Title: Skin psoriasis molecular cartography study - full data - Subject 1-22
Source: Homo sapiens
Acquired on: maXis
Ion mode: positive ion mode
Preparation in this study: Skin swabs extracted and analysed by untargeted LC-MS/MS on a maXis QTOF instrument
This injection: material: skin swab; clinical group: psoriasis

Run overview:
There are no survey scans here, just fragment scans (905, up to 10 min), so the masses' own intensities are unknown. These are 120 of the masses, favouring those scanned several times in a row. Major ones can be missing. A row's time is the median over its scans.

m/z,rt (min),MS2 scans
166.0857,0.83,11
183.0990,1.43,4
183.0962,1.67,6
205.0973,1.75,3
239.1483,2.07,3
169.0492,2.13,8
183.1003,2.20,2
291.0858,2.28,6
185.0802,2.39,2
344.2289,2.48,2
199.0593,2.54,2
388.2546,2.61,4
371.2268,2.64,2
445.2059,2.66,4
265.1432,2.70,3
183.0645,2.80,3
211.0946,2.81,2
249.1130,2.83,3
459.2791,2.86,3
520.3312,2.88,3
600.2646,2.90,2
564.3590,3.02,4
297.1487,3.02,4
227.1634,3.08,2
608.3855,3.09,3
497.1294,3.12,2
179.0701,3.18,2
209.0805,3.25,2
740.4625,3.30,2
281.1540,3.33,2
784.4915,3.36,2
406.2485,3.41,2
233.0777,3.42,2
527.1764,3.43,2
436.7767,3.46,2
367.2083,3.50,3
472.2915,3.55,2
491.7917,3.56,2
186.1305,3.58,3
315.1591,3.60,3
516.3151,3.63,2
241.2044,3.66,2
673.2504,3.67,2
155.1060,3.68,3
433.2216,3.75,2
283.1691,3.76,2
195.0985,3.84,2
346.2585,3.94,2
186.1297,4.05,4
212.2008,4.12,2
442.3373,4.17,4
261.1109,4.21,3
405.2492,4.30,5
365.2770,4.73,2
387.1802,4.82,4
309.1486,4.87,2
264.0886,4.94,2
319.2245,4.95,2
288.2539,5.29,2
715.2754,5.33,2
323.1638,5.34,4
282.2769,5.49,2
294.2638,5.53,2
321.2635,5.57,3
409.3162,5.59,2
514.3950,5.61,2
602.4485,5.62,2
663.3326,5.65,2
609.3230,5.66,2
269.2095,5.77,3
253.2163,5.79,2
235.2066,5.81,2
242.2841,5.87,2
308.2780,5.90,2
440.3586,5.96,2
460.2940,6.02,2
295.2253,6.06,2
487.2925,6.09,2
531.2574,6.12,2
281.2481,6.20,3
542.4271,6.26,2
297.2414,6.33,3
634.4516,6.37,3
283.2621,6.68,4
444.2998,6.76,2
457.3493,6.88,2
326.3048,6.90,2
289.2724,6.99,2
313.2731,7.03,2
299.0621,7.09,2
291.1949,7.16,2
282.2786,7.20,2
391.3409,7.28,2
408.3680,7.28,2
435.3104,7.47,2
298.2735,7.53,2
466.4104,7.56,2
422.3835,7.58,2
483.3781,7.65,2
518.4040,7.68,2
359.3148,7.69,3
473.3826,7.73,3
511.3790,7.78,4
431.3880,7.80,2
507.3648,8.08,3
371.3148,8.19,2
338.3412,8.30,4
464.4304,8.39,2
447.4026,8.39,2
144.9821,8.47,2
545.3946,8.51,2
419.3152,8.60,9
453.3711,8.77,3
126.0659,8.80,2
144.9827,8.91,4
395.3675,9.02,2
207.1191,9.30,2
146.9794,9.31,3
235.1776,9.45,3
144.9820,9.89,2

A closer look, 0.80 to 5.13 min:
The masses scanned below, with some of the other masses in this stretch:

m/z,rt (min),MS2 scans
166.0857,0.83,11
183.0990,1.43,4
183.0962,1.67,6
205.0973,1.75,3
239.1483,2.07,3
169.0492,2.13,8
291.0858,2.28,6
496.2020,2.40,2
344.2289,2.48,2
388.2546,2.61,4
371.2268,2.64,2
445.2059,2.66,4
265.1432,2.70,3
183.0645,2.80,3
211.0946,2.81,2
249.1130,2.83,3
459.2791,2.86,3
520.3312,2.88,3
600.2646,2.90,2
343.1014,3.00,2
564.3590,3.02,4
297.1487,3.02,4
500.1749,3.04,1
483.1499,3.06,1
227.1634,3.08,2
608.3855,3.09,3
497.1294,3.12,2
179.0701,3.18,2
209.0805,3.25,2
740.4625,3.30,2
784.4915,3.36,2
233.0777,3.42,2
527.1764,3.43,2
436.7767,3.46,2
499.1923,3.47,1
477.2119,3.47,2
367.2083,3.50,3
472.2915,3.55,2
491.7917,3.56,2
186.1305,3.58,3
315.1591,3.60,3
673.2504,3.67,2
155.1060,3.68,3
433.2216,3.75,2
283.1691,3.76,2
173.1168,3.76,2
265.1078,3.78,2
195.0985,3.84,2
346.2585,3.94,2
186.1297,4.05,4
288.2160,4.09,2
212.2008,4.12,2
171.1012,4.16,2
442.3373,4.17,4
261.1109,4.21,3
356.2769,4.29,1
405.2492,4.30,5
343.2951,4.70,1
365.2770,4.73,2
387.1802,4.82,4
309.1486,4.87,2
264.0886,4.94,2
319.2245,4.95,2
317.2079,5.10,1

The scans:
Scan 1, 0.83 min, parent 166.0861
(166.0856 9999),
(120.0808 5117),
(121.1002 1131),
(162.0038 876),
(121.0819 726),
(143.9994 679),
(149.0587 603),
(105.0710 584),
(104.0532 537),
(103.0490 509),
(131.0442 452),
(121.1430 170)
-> Likely formula C9H11NO2 ([M+H]+, ion C9H12NO2+).
Peaks: m/z 105.0710 C8H9+ (CH3NO2 lost) | m/z 120.0808 C8H10N+ (CH2O2 lost) | m/z 149.0587 C9H9O2+ (NH3 lost) | m/z 166.0856 precursor
Possible structures for C9H11NO2 [M+H]+ (probability): Phenylalanine, NC(Cc1ccccc1)C(=O)O: 35% | something else: 65%

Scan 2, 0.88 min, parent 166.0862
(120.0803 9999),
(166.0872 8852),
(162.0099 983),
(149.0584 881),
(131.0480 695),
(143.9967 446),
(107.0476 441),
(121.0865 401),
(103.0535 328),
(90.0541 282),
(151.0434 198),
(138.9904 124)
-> [M+H]+, C9H11NO2, O=C(O)C(N)Cc1ccccc1, Phenylalanine [level 2].
Peaks: m/z 103.0535 C8H7+ (CH5NO2 lost) | m/z 120.0803 C8H10N+ (CH2O2 lost) | m/z 131.0480 C9H7O+ (H2O + NH3 lost) | m/z 149.0584 C9H9O2+ (NH3 lost) | m/z 166.0872 precursor

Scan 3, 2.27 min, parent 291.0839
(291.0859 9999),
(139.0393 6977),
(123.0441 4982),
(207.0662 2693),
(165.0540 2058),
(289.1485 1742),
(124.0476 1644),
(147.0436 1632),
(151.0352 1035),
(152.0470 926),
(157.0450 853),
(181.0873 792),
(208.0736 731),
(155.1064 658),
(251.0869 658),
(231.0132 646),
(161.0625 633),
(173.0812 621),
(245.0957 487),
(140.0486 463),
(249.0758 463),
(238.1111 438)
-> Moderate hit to epicatechin, c1(C2Oc3cc(O)cc(O)c3CC2O)ccc(O)c(O)c1; C15H14O6 as [M+H]+. The formula is firmer than the structure. The isomer 3`,4,4`,5,7-Pentahydroxyflavan (Oc1cc(O)c2c(c1)OC(c1ccc(O)c(O)c1)CC2O) fits about as well.
Peaks: m/z 123.0441 C7H7O2+ | m/z 139.0393 C7H7O3+ | m/z 147.0436 C9H7O2+ | m/z 165.0540 C9H9O3+ | m/z 207.0662 C11H11O4+ (C4H4O2 lost) | m/z 249.0758 C13H13O5+ (C2H2O lost) | m/z 291.0859 precursor

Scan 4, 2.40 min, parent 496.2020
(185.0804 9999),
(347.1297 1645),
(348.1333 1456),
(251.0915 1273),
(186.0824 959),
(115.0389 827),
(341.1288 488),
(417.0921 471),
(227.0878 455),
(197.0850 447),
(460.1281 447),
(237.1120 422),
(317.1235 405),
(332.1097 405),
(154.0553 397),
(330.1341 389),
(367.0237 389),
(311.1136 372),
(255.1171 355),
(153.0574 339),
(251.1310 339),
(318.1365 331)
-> Likely formula C20H30O13 ([M+NH4]+, ion C20H34NO13+).
Peaks: m/z 115.0389 C5H7O3+ | m/z 185.0804 C9H13O4+ | m/z 237.1120 C13H17O4+ | m/z 251.0915 C13H15O5+ | m/z 317.1235 C14H21O8+

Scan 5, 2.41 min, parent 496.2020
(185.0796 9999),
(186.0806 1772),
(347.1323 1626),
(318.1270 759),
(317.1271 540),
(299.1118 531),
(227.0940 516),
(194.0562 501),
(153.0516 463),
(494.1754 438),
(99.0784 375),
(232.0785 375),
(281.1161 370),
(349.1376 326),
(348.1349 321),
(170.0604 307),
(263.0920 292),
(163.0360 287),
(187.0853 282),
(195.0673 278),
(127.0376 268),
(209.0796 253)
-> Likely formula C20H30O13 ([M+NH4]+, ion C20H34NO13+).
Peaks: m/z 185.0796 C9H13O4+ | m/z 299.1118 C14H19O7+ | m/z 347.1323 C15H23O9+

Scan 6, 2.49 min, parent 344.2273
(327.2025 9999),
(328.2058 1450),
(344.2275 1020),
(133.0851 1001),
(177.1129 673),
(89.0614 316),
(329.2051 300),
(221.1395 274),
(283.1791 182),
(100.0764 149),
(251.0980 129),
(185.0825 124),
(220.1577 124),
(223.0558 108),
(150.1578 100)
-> Best structure, with high confidence: heptaethylene glycol, OCCOCCOCCOCCOCCOCCOCCO (C14H30O8, [M+NH4]+).
Peaks: m/z 133.0851 C6H13O3+ (piece *CCOCCOCCO) | m/z 177.1129 C8H17O4+ (piece *CCOCCOCCOCCO) | m/z 327.2025 C14H31O8+ (NH3 lost) | m/z 344.2275 precursor
Possible structures for C14H30O8 [M+NH4]+ (probability): heptaethylene glycol, OCCOCCOCCOCCOCCOCCOCCO: 96% | something else: 4%

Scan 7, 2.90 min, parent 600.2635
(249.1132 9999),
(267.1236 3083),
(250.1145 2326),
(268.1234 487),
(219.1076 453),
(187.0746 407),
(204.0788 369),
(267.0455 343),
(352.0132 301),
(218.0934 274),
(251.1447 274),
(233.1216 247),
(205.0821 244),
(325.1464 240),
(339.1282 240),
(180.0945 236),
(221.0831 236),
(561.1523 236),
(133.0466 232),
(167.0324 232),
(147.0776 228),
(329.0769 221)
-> Formula C28H38O13, ion [M+NH4]+. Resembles Lyoniresinol 9'-glucoside (COc1cc(C2c3c(cc(OC)c(O)c3OC)CC(CO)C2COC2OC(CO)C(O)C(O)C2O)cc(OC)c1O) but not peak for peak; possibly an isomer. Could also be COc1cc(C2c3cc(OC)c(OC4OC(CO)C(O)C(O)C4O)c(OC)c3CC(CO)C2CO)cc(OC)c1O.
Peaks: m/z 187.0746 C12H11O2+ | m/z 249.1132 C14H17O4+ | m/z 267.1236 C14H19O5+

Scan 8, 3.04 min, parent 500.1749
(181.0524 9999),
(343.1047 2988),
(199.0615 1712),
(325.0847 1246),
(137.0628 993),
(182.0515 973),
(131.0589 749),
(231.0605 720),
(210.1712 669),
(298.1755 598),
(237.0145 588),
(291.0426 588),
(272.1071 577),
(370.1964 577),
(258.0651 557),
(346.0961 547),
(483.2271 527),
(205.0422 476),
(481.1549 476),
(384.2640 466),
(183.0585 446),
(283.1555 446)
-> The ion is C22H30NO12+.
Peaks: m/z 181.0524 C12H7NO+• | m/z 199.0615 C12H9NO2+• | m/z 272.1071 C19H14NO+ | m/z 283.1555 C15H23O5+ | m/z 343.1047 C15H19O9+ | m/z 346.0961 C10H20NO12+

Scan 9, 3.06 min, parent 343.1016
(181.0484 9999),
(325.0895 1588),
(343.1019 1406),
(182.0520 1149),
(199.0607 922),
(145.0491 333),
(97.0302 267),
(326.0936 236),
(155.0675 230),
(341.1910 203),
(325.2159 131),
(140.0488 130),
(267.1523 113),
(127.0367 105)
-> The ion is C15H19O9+.
Peaks: m/z 181.0484 C9H9O4+ | m/z 199.0607 C9H11O5+ | m/z 325.0895 C15H17O8+ (H2O lost) | m/z 343.1019 precursor

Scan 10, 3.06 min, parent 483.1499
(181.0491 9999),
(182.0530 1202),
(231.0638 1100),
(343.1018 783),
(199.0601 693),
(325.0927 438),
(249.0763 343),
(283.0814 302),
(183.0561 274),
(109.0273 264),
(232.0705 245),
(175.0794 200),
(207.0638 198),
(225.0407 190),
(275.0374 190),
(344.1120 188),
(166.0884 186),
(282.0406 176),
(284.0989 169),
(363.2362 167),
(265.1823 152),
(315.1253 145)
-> [M+H]+ of C22H26O12; a weak lead is 4-Hydroxy-2-methoxyphenol 1-O-(6-O-syringoyl)glucoside, COc1cc(O)ccc1OC1OC(COC(=O)c2cc(OC)c(O)c(OC)c2)C(O)C(O)C1O or something close to it.
Peaks: m/z 181.0491 C9H9O4+ | m/z 199.0601 C9H11O5+ | m/z 231.0638 C13H11O4+ | m/z 325.0927 C15H17O8+ | m/z 343.1018 C15H19O9+
Possible structures for C22H26O12 [M+H]+ (probability): 4-Hydroxy-2-methoxyphenol 1-O-(6-O-syringoyl)glucoside, COc1cc(O)ccc1OC1OC(COC(=O)c2cc(OC)c(O)c(OC)c2)C(O)C(O)C1O: 20% | COc1cc(OC2OC(COC(=O)c3cc(OC)c(O)c(OC)c3)C(O)C(O)C2O)ccc1O: 11% | something else: 69%

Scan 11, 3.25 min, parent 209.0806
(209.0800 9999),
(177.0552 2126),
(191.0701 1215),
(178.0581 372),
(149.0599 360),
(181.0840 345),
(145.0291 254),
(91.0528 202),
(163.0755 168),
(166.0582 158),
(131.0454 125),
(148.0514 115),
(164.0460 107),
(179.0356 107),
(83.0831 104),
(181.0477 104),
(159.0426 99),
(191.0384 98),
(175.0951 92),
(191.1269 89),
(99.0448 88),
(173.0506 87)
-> Likely formula C11H12O4 ([M+H]+, ion C11H13O4+).
Peaks: m/z 99.0448 C5H7O2+ | m/z 145.0291 C9H5O2+ | m/z 149.0599 C9H9O2+ (C2H4O2 lost) | m/z 159.0426 C10H7O2+ | m/z 163.0755 C10H11O2+ (CH2O2 lost) | m/z 177.0552 C10H9O3+ (CH4O lost) | m/z 191.0701 C11H11O3+ (H2O lost) | m/z 209.0800 precursor
Possible structures for C11H12O4 [M+H]+ (probability): Sinapaldehyde, COc1cc(C=CC=O)cc(OC)c1O: 33% | Methyl ferulate, COC(=O)C=Cc1ccc(O)c(OC)c1: 4% | something else: 63%

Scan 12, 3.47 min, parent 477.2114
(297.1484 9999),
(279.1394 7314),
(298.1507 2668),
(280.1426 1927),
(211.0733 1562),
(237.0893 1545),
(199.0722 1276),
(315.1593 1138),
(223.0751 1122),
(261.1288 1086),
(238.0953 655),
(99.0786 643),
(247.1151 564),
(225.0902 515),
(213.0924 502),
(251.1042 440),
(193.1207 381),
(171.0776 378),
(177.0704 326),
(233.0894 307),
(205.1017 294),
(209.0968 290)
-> Likely formula C25H32O9 ([M+H]+, ion C25H33O9+).
Peaks: m/z 213.0924 C14H13O2+ | m/z 223.0751 C15H11O2+ | m/z 225.0902 C15H13O2+ | m/z 237.0893 C16H13O2+ | m/z 261.1288 C19H17O+ | m/z 279.1394 C19H19O2+ | m/z 297.1484 C19H21O3+ | m/z 315.1593 C19H23O4+

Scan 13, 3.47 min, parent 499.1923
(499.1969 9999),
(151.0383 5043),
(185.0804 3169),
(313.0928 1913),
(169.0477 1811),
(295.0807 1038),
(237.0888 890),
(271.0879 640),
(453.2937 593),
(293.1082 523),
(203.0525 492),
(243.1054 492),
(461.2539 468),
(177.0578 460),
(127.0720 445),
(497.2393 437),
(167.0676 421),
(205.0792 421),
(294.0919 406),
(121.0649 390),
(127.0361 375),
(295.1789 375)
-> Appears at about the same time as scan 12, and together they fit one molecule, C25H32O9, as [M+H]+ there and [M+Na]+ here. That would make the ion C25H32NaO9+.
Peaks: m/z 121.0649 C8H9O+ | m/z 127.0361 C4H8NaO3+ | m/z 127.0720 C5H12NaO2+ | m/z 151.0383 C8H7O3+ | m/z 167.0676 C7H12NaO3+ | m/z 169.0477 C6H10NaO4+ | m/z 185.0804 C9H13O4+ | m/z 203.0525 C6H12NaO6+ | m/z 237.0888 C14H14NaO2+ | m/z 243.1054 C8H19O8+ | m/z 313.0928 C14H17O8+ | m/z 499.1969 precursor

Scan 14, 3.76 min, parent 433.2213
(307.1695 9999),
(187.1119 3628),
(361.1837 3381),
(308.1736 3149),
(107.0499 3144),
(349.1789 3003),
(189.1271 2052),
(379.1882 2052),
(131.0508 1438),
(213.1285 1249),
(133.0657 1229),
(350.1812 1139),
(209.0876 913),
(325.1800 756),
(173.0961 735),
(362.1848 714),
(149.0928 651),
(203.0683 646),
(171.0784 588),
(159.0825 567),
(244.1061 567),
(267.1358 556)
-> Likely formula C24H32O7 ([M+H]+, ion C24H33O7+).
Peaks: m/z 107.0499 C7H7O+ | m/z 133.0657 C9H9O+ | m/z 173.0961 C12H13O+ | m/z 187.1119 C13H15O+ | m/z 189.1271 C13H17O+ | m/z 213.1285 C15H17O+ | m/z 267.1358 C18H19O2+ | m/z 307.1695 C21H23O2+ | m/z 325.1800 C21H25O3+ | m/z 349.1789 C23H25O3+ | m/z 379.1882 C24H27O4+ (3 H2O lost)

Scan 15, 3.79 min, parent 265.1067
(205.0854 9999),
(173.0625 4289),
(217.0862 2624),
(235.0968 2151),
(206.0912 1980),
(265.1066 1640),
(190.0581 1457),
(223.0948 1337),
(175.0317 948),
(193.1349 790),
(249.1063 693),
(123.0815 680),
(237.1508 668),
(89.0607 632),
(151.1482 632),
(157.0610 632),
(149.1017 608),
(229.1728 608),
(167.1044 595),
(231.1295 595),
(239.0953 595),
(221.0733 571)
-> Tentative composition C12H18NaO5+. This scan alone may not settle the call.

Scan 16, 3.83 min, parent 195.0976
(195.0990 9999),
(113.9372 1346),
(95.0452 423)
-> Tentative composition C9H16NaO3+. This scan alone may not settle the call.

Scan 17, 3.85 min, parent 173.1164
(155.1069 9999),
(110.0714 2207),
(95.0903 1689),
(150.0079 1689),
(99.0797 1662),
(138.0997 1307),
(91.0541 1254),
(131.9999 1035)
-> Likely formula C9H16O3 ([M+H]+, ion C9H17O3+).
Peaks: m/z 91.0541 C7H7+ | m/z 99.0797 C6H11O+ (C3H6O2 lost) | m/z 155.1069 C9H15O2+ (H2O lost)
Possible structures for C9H16O3 [M+H]+ (probability): 4-oxononanoic acid, CCCCCC(=O)CCC(=O)O: 11% | 2-[(E)-pent-1-enyl]-1,3-dioxan-5-ol, CCCC=CC1OCC(O)CO1: 5% | 3-oxo-nonanoic acid, CCCCCCC(=O)CC(=O)O: 4% | something else: 80%

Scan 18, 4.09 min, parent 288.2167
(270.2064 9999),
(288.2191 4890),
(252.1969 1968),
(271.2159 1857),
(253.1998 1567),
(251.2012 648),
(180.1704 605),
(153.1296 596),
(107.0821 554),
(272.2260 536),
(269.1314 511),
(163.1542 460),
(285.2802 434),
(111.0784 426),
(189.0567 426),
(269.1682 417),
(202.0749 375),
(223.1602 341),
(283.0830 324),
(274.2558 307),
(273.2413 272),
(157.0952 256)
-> The ion is C15H30NO4+.
Peaks: m/z 252.1969 C15H26NO2+ (2 H2O lost) | m/z 270.2064 C15H28NO3+ (H2O lost) | m/z 288.2191 precursor

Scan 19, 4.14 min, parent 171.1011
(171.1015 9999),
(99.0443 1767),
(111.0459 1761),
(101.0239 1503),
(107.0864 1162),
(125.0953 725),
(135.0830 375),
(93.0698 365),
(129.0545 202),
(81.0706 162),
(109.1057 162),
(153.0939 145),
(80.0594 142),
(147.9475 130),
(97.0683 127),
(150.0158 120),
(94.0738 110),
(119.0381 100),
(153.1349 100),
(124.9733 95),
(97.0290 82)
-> Likely formula C9H14O3 ([M+H]+, ion C9H15O3+).
Peaks: m/z 81.0706 C6H9+ (C3H6O3 lost) | m/z 93.0698 C7H9+ (C2H6O3 lost) | m/z 97.0290 C5H5O2+ (C4H10O lost) | m/z 99.0443 C5H7O2+ (C4H8O lost) | m/z 101.0239 C4H5O3+ (C5H10 lost) | m/z 107.0864 C8H11+ (CH2O2 + H2O lost) | m/z 125.0953 C8H13O+ (CH2O2 lost) | m/z 129.0545 C6H9O3+ (C3H6 lost) | m/z 171.1015 precursor

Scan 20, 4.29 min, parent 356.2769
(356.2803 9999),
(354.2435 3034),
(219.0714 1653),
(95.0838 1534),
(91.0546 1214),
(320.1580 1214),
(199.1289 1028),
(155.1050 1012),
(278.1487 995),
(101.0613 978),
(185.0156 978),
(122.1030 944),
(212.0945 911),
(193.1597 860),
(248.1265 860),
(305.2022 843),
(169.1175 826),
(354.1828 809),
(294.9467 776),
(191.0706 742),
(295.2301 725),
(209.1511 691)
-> Tentative composition C20H38NO4+. This scan alone may not settle the call.

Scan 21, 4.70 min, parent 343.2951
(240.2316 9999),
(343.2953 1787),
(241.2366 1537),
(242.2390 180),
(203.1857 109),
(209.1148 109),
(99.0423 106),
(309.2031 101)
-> The ion is C19H39N2O3+. Likely class: Carboxylic acids and derivatives.
Peaks: m/z 240.2316 C15H30NO+ | m/z 343.2953 precursor

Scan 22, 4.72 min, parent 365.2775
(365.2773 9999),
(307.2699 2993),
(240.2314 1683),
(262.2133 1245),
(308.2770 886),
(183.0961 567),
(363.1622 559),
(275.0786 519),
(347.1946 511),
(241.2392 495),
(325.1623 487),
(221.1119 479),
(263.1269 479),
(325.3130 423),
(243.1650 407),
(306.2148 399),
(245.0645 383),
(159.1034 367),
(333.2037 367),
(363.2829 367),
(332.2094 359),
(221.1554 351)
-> Lauramidopropyl betaine, CCCCCCCCCCCC(=O)NCCC[N+](C)(C)CC(=O)[O-] or a close isomer (C19H38N2O3, [M+Na]+).

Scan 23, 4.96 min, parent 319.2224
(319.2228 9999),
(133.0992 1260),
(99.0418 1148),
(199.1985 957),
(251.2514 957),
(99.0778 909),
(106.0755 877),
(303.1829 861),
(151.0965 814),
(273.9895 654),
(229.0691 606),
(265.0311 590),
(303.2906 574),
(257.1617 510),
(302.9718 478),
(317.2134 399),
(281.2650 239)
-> Tentative composition C18H32NaO3+. Another ion of the same compound would help confirm this.

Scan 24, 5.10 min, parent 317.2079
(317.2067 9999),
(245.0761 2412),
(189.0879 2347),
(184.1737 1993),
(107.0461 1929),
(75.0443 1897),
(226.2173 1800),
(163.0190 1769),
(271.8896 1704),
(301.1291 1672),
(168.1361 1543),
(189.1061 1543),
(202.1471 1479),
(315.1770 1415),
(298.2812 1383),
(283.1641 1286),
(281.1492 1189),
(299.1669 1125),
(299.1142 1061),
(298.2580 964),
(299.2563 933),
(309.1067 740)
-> Tentative composition C18H30NaO3+. Another ion of the same compound would help confirm this.

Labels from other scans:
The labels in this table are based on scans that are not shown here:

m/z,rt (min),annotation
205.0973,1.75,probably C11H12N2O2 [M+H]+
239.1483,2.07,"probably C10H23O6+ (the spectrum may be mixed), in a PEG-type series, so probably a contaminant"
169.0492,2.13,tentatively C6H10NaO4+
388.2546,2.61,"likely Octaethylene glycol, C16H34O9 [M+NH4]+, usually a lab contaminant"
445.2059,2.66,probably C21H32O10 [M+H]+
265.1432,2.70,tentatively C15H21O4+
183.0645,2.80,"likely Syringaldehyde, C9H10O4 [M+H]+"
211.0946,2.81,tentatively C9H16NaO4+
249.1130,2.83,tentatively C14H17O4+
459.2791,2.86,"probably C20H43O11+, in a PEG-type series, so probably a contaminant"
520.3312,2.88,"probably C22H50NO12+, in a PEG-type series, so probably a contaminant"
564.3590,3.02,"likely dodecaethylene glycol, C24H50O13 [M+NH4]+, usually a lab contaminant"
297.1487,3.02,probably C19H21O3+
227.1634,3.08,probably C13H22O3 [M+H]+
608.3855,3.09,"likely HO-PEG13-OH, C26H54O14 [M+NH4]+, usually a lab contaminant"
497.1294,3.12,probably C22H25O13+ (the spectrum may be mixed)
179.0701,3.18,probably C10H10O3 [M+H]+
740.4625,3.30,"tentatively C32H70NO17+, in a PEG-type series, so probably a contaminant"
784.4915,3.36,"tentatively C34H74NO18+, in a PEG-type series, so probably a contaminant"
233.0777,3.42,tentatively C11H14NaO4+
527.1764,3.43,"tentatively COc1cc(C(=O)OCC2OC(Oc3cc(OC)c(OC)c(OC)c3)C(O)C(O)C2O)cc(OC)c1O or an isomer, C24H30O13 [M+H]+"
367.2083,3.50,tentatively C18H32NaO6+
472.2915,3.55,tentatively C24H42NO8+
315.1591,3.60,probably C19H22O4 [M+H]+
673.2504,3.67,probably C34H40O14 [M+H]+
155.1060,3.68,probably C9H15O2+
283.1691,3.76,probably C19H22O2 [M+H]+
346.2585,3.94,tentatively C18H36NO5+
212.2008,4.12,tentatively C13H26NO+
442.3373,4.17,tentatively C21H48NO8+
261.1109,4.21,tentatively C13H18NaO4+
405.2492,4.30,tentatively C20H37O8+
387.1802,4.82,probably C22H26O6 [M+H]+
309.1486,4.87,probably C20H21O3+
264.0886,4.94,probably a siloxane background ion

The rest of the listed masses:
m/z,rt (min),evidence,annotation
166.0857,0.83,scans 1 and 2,"putatively Phenylalanine, C9H11NO2 [M+H]+"
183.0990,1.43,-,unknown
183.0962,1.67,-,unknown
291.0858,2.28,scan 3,"tentatively epicatechin or an isomer, C15H14O6 [M+H]+"
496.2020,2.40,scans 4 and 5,probably C20H30O13 [M+NH4]+
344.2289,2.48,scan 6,"heptaethylene glycol, C14H30O8 [M+NH4]+, usually a lab contaminant"
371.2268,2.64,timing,"probably [M+H]+ of the molecule that gives 388.2546 (likely Octaethylene glycol), usually a lab contaminant"
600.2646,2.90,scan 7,"tentatively Lyoniresinol 9'-glucoside or an isomer, C28H38O13 [M+NH4]+"
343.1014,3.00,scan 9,C15H19O9+
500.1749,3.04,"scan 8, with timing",probably [M+NH4]+ of the molecule that gives 483.1499 (C22H26O12)
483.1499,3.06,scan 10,"tentatively 4-Hydroxy-2-methoxyphenol 1-O-(6-O-syringoyl)glucoside or an isomer, C22H26O12 [M+H]+"
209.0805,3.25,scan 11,probably C11H12O4 [M+H]+
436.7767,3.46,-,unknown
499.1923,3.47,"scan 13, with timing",probably [M+Na]+ of the molecule that gives 477.2119 (C25H32O9)
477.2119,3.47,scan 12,probably C25H32O9 [M+H]+
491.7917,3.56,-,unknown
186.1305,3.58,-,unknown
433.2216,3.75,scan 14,probably C24H32O7 [M+H]+
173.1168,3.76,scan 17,probably C9H16O3 [M+H]+
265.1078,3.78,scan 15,tentatively C12H18NaO5+
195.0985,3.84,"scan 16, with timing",probably [M+Na]+ of the molecule that gives 173.1168 (C9H16O3)
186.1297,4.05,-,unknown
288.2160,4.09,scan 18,C15H30NO4+
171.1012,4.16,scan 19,probably C9H14O3 [M+H]+
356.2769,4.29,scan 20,tentatively C20H38NO4+
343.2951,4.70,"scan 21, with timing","probably [M+H]+ of the molecule that gives 365.2770 (likely Lauramidopropyl betaine or an isomer), usually a lab contaminant"
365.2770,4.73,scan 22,"likely Lauramidopropyl betaine or an isomer, C19H38N2O3 [M+Na]+, usually a lab contaminant"
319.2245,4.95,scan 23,tentatively C18H32NaO3+
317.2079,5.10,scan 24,tentatively C18H30NaO3+

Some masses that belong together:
- At 2.61 min, 2 masses probably come from one molecule, likely Octaethylene glycol (C16H34O9), usually a lab contaminant: 388.2546 [M+NH4]+ and 371.2268 [M+H]+.
- At 3.06 min, 2 masses probably come from one molecule, tentatively 4-Hydroxy-2-methoxyphenol 1-O-(6-O-syringoyl)glucoside or an isomer (C22H26O12): 483.1499 [M+H]+ and 500.1749 [M+NH4]+.
- At 3.47 min, 2 masses probably come from one molecule, C25H32O9: 477.2119 [M+H]+ and 499.1923 [M+Na]+.
- At 3.76 min, 2 masses probably come from one molecule, C9H16O3: 173.1168 [M+H]+ and 195.0985 [M+Na]+.
- At 4.73 min, 2 masses probably come from one molecule, likely Lauramidopropyl betaine or an isomer (C19H38N2O3), usually a lab contaminant: 365.2770 [M+Na]+ and 343.2951 [M+H]+.